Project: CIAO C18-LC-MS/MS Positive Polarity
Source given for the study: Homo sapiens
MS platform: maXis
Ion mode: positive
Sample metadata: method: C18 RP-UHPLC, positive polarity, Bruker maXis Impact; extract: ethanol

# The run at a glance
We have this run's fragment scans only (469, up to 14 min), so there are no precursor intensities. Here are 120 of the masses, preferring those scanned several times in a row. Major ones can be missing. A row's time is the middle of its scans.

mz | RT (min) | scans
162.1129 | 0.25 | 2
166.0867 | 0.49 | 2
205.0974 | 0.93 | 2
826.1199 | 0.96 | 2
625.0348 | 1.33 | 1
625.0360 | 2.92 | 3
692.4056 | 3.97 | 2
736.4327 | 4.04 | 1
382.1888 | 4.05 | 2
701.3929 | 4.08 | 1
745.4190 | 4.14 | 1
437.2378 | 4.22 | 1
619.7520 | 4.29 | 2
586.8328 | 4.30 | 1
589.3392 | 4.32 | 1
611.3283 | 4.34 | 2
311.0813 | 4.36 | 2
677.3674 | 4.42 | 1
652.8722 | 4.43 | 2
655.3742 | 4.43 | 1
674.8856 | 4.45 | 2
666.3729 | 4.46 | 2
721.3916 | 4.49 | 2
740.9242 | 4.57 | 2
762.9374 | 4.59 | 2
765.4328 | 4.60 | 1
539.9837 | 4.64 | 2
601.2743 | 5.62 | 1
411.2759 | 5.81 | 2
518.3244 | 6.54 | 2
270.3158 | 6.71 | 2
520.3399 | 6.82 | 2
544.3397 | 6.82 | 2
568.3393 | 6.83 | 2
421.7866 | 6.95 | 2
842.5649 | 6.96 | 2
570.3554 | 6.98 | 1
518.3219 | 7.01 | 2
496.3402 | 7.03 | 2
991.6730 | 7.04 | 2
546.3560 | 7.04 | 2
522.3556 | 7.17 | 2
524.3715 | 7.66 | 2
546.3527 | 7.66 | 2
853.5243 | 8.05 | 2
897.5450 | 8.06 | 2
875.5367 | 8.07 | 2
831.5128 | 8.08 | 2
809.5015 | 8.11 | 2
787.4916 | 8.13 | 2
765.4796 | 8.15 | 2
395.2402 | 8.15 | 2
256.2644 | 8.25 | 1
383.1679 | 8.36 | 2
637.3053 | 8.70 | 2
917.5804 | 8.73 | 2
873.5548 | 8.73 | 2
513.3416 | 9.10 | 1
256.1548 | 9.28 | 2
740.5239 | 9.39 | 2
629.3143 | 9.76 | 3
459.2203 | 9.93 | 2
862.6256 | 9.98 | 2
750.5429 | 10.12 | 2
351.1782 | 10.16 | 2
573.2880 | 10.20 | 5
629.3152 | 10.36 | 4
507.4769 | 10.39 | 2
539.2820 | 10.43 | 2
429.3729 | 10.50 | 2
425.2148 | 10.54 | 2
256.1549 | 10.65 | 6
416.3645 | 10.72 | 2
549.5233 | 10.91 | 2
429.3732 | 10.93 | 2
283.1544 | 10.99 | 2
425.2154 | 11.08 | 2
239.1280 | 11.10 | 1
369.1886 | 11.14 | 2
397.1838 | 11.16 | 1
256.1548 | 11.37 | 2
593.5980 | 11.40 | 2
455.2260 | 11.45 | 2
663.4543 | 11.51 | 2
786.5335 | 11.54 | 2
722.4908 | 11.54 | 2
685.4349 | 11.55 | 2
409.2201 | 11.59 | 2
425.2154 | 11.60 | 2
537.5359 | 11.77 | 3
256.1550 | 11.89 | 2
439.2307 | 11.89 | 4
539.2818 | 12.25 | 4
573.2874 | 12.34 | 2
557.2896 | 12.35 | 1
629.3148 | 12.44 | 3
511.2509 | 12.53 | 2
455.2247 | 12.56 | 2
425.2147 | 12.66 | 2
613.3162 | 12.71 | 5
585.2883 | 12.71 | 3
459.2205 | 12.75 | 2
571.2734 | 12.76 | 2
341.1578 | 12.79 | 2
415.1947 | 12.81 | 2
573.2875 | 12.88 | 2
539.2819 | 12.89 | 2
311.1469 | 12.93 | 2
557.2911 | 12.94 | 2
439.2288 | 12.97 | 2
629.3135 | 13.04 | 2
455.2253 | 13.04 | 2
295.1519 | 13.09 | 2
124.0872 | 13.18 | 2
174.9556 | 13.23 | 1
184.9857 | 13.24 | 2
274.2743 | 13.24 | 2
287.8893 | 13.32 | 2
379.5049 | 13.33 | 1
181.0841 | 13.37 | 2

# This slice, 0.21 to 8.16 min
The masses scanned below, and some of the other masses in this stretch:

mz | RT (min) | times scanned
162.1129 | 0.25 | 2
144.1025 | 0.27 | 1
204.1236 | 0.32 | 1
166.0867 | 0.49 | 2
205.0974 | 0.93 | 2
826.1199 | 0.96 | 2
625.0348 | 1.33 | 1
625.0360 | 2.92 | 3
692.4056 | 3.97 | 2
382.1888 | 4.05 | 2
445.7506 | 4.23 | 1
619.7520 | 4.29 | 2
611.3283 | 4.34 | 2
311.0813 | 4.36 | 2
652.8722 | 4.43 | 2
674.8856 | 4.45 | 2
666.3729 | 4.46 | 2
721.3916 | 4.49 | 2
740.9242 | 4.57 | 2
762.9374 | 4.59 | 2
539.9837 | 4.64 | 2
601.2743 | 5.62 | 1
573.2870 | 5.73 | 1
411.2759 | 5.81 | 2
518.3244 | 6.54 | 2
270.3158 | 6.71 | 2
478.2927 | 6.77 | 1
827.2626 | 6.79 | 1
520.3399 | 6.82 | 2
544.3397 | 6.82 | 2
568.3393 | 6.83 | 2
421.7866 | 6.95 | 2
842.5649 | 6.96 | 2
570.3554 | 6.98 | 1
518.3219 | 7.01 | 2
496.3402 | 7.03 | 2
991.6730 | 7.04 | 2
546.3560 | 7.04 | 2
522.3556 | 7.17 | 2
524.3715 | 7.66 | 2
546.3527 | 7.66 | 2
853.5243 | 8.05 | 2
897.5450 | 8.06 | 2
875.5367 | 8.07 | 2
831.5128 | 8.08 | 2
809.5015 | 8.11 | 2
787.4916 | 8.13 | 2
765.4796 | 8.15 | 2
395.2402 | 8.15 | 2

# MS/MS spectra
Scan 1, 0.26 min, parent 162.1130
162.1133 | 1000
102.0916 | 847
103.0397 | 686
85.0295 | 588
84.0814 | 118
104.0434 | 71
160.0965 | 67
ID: Composition C7H16NO3+; not identified further.
Annotated peaks:
- 84.0814: C5H10N+ loss of C2H6O3
- 85.0295: C4H5O2+
- 102.0916: C5H12NO+ loss of C2H4O2
- 103.0397: C4H7O3+ loss of C3H9N
- 162.1133: C7H16NO3+ precursor

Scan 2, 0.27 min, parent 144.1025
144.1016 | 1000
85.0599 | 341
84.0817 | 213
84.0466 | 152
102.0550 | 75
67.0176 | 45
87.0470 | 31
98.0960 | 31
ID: Composition C7H14NO2+; not identified further.

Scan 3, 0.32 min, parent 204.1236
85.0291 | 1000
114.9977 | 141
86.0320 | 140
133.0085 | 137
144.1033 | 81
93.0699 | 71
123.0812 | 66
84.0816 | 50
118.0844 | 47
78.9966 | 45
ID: Composition C9H18NO4+; not identified further. A better scan would help confirm this.
Annotated peaks:
- 84.0816: C5H10N+
- 85.0291: C4H5O2+
- 93.0699: C7H9+
- 144.1033: C7H14NO2+ loss of C2H4O2

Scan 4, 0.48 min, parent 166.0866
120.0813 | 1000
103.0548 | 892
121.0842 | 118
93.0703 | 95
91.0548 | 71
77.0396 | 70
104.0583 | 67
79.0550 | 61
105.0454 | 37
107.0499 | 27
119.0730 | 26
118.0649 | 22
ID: Putatively Phenylalanine (C9H11NO2, [M+H]+): NC(Cc1ccccc1)C(=O)O.
Annotated peaks:
- 79.0550: C6H7+ loss of C3H5NO2
- 91.0548: C7H7+ benzyl/tropylium
- 93.0703: C7H9+ loss of C2H3NO2
- 103.0548: C8H7+ loss of CH5NO2
- 120.0813: C8H10N+ phenylalanine immonium

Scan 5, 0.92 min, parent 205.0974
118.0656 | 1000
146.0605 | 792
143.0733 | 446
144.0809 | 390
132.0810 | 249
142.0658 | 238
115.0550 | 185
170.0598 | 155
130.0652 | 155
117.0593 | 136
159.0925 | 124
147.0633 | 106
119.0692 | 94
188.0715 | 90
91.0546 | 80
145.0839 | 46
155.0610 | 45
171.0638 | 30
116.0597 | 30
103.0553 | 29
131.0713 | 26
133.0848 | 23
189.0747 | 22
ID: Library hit: Tryptophan; C11H12N2O2; [M+H]+; C(=O)(O)C(N)Cc1c[nH]c2ccccc12. Regioisomers cannot be ruled out by MS2.
Annotated peaks:
- 91.0546: C7H7+
- 115.0550: C9H7+ loss of C2H6N2O2
- 118.0656: C8H8N+ loss of C3H5NO2
- 130.0652: C9H8N+ indolylmethyl (quinolinium)
- 132.0810: C9H10N+ loss of C2H3NO2
- 142.0658: C10H8N+ loss of CH5NO2
- 143.0733: C10H9N+•
- 144.0809: C10H10N+ loss of CH3NO2
- 146.0605: C9H8NO+ loss of C2H5NO
- 159.0925: C10H11N2+ tryptophan immonium
- 170.0598: C11H8NO+ loss of H2O + NH3
- 188.0715: C11H10NO2+ loss of NH3

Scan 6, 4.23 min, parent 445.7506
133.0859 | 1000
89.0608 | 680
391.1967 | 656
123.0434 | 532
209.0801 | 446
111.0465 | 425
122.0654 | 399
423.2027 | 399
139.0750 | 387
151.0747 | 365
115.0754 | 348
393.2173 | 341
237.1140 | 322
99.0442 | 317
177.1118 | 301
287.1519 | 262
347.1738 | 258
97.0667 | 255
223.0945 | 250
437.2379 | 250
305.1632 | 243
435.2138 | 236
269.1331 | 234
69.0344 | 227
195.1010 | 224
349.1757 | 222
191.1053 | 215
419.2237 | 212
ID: Low-mass fragments fit 99.0442 C5H7O2+, 69.0344 C4H5O+.

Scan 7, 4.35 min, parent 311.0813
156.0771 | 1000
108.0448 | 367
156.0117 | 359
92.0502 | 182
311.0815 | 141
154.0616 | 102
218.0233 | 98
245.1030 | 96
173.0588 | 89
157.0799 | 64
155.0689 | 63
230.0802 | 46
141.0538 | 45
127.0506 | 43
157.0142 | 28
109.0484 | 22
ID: Composition C12H15N4O4S+; not identified further.
Annotated peaks:
- 92.0502: C6H6N+
- 108.0448: C6H6NO+
- 127.0506: C5H7N2O2+
- 154.0616: C6H8N3O2+
- 156.0117: C6H6NO2S+
- 156.0771: C6H10N3O2+
- 218.0233: C6H8N3O4S+ loss of C6H7N
- 311.0815: C12H15N4O4S+ precursor

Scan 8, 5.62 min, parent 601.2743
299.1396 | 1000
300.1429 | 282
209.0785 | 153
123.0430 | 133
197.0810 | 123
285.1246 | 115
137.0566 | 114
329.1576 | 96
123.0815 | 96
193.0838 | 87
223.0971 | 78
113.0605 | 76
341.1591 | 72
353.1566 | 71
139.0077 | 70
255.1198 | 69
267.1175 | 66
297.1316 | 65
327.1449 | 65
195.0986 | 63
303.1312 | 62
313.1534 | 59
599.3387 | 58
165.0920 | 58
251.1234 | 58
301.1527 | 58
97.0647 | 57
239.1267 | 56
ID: Low-mass fragments fit 165.0920 C10H13O2+, 113.0605 C6H9O2+.

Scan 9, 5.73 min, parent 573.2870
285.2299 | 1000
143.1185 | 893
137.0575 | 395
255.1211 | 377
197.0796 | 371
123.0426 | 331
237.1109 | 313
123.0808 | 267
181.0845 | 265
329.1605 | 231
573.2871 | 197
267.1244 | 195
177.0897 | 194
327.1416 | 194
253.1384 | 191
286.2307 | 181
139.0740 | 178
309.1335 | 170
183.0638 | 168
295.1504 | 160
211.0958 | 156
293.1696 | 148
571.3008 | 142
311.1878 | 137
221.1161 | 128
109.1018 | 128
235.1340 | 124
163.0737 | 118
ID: Low-mass fragments fit 143.1185 C7H15N2O+, 109.1018 C8H13+.

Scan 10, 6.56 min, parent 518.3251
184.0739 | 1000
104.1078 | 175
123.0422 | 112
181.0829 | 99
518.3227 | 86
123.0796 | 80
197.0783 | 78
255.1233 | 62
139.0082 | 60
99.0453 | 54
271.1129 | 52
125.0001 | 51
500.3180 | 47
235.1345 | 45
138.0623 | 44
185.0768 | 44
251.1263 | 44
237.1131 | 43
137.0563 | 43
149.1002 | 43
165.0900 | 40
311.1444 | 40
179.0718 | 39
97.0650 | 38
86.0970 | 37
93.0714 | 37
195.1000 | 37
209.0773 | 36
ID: [M+H]+ of LPC 18:3, C26H48NO7P (rule-based lipid annotation).
Annotated peaks:
- 99.0453: C5H7O2+
- 104.1078: C5H14NO+
- 125.0001: C2H6O4P+
- 184.0739: C5H15NO4P+
- 235.1345: C14H19O3+
- 518.3227: C26H49NO7P+ precursor

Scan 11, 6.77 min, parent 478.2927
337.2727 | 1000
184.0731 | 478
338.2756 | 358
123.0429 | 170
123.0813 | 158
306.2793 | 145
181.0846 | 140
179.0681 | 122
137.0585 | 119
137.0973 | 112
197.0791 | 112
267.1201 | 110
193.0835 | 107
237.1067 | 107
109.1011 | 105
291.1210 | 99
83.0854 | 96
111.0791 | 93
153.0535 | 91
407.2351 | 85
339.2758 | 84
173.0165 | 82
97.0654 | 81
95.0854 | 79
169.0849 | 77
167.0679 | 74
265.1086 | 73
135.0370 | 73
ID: Composition C23H45NO7P+; not identified further.

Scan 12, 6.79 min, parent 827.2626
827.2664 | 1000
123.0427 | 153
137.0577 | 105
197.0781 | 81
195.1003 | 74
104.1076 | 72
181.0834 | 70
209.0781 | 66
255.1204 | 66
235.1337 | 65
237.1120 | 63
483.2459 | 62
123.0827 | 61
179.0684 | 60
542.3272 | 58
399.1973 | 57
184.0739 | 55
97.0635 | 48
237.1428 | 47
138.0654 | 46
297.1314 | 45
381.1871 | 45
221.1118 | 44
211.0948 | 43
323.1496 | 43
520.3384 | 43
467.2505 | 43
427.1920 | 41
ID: Low-mass fragments fit 104.1076 C5H14NO+.

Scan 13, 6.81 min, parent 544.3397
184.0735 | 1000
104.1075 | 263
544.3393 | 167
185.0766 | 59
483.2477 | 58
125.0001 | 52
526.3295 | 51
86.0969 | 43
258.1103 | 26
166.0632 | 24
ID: Lipid: LPC 20:4 (C28H50NO7P, [M+H]+). Double-bond position and branching are not determined.
Annotated peaks:
- 86.0969: C5H12N+
- 104.1075: C5H14NO+
- 125.0001: C2H6O4P+
- 184.0735: C5H15NO4P+
- 526.3295: C28H49NO6P+ loss of H2O
- 544.3393: C28H51NO7P+ precursor

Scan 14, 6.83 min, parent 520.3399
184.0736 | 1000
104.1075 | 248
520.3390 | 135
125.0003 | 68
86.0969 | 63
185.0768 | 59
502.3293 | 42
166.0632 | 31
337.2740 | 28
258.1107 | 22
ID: Level 3: LPC 18:2 | C26H50NO7P | [M+H]+.
Annotated peaks:
- 86.0969: C5H12N+
- 104.1075: C5H14NO+
- 125.0003: C2H6O4P+
- 184.0736: C5H15NO4P+
- 502.3293: C26H49NO6P+ loss of H2O
- 520.3390: C26H51NO7P+ precursor

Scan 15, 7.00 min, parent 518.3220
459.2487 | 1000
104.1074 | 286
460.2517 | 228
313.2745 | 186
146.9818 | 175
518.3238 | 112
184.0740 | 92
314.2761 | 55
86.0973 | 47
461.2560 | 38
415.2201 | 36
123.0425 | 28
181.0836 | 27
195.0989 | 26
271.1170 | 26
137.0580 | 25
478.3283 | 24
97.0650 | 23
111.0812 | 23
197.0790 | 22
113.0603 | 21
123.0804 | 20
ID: Tentative: LPC 16:0 (C24H50NO7P, [M+Na]+). Branching and the place of the chain on the backbone are not determined.
Annotated peaks:
- 86.0973: C5H12N+
- 104.1074: C5H14NO+
- 146.9818: C2H5NaO4P+
- 313.2745: C19H37O3+
- 459.2487: C21H41NaO7P+ loss of C3H9N
- 518.3238: C24H50NNaO7P+ precursor

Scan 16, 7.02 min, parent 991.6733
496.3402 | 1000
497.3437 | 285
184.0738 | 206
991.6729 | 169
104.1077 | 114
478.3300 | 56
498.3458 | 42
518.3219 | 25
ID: Elutes with scan 15, and the two masses fit one molecule, C24H50NO7P, as [M+Na]+ there and [2M+H]+ here. The ion is then C48H101N2O14P2+.
Annotated peaks:
- 104.1077: C5H14NO+
- 184.0738: C5H15NO4P+
- 478.3300: C24H49NO6P+
- 991.6729: C48H101N2O14P2+ precursor

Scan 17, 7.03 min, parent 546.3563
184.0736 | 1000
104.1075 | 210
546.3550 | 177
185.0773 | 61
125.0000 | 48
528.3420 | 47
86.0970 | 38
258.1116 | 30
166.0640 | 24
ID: LPC 20:3, C28H52NO7P, [M+H]+; lysophosphatidylcholine by its class-specific fragments. The chain is known only by its carbons and double bonds.
Annotated peaks:
- 104.1075: C5H14NO+
- 125.0000: C2H6O4P+
- 184.0736: C5H15NO4P+
- 546.3550: C28H53NO7P+ precursor

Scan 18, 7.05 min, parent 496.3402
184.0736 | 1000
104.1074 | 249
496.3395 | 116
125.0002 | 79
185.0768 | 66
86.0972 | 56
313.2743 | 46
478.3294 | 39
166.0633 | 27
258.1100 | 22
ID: Appears at about the same time as scan 15, and the two masses fit one molecule, C24H50NO7P, as [M+Na]+ there and [M+H]+ here. [M+H]+ of LPC 16:0, C24H50NO7P (rule-based lipid annotation). The spectrum gives chain length, not branching or attachment site.
Annotated peaks:
- 86.0972: C5H12N+
- 104.1074: C5H14NO+
- 125.0002: C2H6O4P+
- 184.0736: C5H15NO4P+
- 313.2743: C19H37O3+
- 496.3395: C24H51NO7P+ precursor

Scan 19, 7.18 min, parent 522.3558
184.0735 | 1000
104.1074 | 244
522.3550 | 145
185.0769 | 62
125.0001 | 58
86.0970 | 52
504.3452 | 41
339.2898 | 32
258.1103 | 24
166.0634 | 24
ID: Fragments are those of a lysophosphatidylcholine. Mass fits LPC 18:1, C26H52NO7P, as [M+H]+.
Annotated peaks:
- 86.0970: C5H12N+
- 104.1074: C5H14NO+
- 125.0001: C2H6O4P+
- 184.0735: C5H15NO4P+
- 504.3452: C26H51NO6P+ loss of H2O
- 522.3550: C26H53NO7P+ precursor

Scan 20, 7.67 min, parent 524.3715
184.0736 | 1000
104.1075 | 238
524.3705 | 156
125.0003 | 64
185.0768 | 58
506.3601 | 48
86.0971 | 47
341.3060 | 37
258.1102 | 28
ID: lysophosphatidylcholine; LPC 18:0; C26H54NO7P; [M+H]+.
Annotated peaks:
- 86.0971: C5H12N+
- 104.1075: C5H14NO+
- 125.0003: C2H6O4P+
- 184.0736: C5H15NO4P+
- 506.3601: C26H53NO6P+ loss of H2O
- 524.3705: C26H55NO7P+ precursor

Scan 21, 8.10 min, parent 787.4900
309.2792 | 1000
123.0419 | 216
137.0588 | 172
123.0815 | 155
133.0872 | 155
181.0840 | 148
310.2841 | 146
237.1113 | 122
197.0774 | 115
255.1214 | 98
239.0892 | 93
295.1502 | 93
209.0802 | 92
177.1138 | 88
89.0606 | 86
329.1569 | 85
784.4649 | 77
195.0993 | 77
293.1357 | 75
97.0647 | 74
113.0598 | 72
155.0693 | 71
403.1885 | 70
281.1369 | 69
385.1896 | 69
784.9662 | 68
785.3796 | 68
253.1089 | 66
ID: Low-mass fragments fit 89.0606 C4H9O2+.

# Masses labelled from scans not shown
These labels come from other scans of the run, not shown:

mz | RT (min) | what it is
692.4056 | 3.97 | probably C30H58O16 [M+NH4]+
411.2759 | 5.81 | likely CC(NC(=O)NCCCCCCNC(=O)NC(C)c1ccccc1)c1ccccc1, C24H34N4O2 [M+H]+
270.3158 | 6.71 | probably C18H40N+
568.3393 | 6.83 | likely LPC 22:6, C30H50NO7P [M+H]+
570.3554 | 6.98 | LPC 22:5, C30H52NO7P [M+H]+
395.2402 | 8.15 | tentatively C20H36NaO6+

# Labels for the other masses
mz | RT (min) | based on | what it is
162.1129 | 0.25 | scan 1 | C7H16NO3+
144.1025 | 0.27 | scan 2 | probably C7H14NO2+
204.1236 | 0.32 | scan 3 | probably C9H18NO4+
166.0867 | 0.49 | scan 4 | putatively Phenylalanine, C9H11NO2 [M+H]+
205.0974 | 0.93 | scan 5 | putatively Tryptophan, C11H12N2O2 [M+H]+
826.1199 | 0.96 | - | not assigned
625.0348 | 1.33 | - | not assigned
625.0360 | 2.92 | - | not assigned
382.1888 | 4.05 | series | likely an ethoxylated polymer, in a series with steps of C2H4O
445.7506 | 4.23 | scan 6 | not assigned
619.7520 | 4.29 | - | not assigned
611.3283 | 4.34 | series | likely an ethoxylated polymer, in a series with steps of C2H4O
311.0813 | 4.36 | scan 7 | C12H15N4O4S+
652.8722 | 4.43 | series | likely an ethoxylated polymer, in a series with steps of C2H4O
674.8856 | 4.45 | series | likely an ethoxylated polymer, in a series with steps of C2H4O
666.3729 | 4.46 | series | likely an ethoxylated polymer, in a series with steps of C2H4O
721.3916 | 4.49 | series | likely an ethoxylated polymer, in a series with steps of C2H4O
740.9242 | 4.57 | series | likely an ethoxylated polymer, in a series with steps of C2H4O
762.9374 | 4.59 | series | likely an ethoxylated polymer, in a series with steps of C2H4O
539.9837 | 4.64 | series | likely an ethoxylated polymer, in a series with steps of C2H4O
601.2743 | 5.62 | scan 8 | not assigned
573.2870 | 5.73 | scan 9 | not assigned
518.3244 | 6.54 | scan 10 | LPC 18:3, C26H48NO7P [M+H]+
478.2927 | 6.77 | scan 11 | probably C23H45NO7P+
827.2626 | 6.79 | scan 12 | not assigned
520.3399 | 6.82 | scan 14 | LPC 18:2, C26H50NO7P [M+H]+
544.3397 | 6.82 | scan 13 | LPC 20:4, C28H50NO7P [M+H]+
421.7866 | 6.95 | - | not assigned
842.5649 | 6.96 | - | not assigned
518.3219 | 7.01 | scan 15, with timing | probably [M+Na]+ of the molecule that gives 496.3402 (LPC 16:0)
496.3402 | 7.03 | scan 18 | LPC 16:0, C24H50NO7P [M+H]+
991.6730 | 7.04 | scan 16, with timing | probably [2M+H]+ of the molecule that gives 496.3402 (LPC 16:0)
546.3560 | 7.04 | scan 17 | LPC 20:3, C28H52NO7P [M+H]+
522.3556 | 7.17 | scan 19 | LPC 18:1, C26H52NO7P [M+H]+
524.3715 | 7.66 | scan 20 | LPC 18:0, C26H54NO7P [M+H]+
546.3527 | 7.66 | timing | probably [M+Na]+ of the molecule that gives 524.3715 (LPC 18:0)
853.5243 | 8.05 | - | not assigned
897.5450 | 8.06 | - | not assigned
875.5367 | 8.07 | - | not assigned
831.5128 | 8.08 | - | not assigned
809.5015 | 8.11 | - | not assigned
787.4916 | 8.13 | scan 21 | not assigned
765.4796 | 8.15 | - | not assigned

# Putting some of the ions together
- At 7.03 min, 3 masses probably come from one molecule, LPC 16:0 (C24H50NO7P): 496.3402 [M+H]+, 518.3219 [M+Na]+ and 991.6730 [2M+H]+.
- At 7.66 min, 2 masses probably come from one molecule, LPC 18:0 (C26H54NO7P): 524.3715 [M+H]+ and 546.3527 [M+Na]+.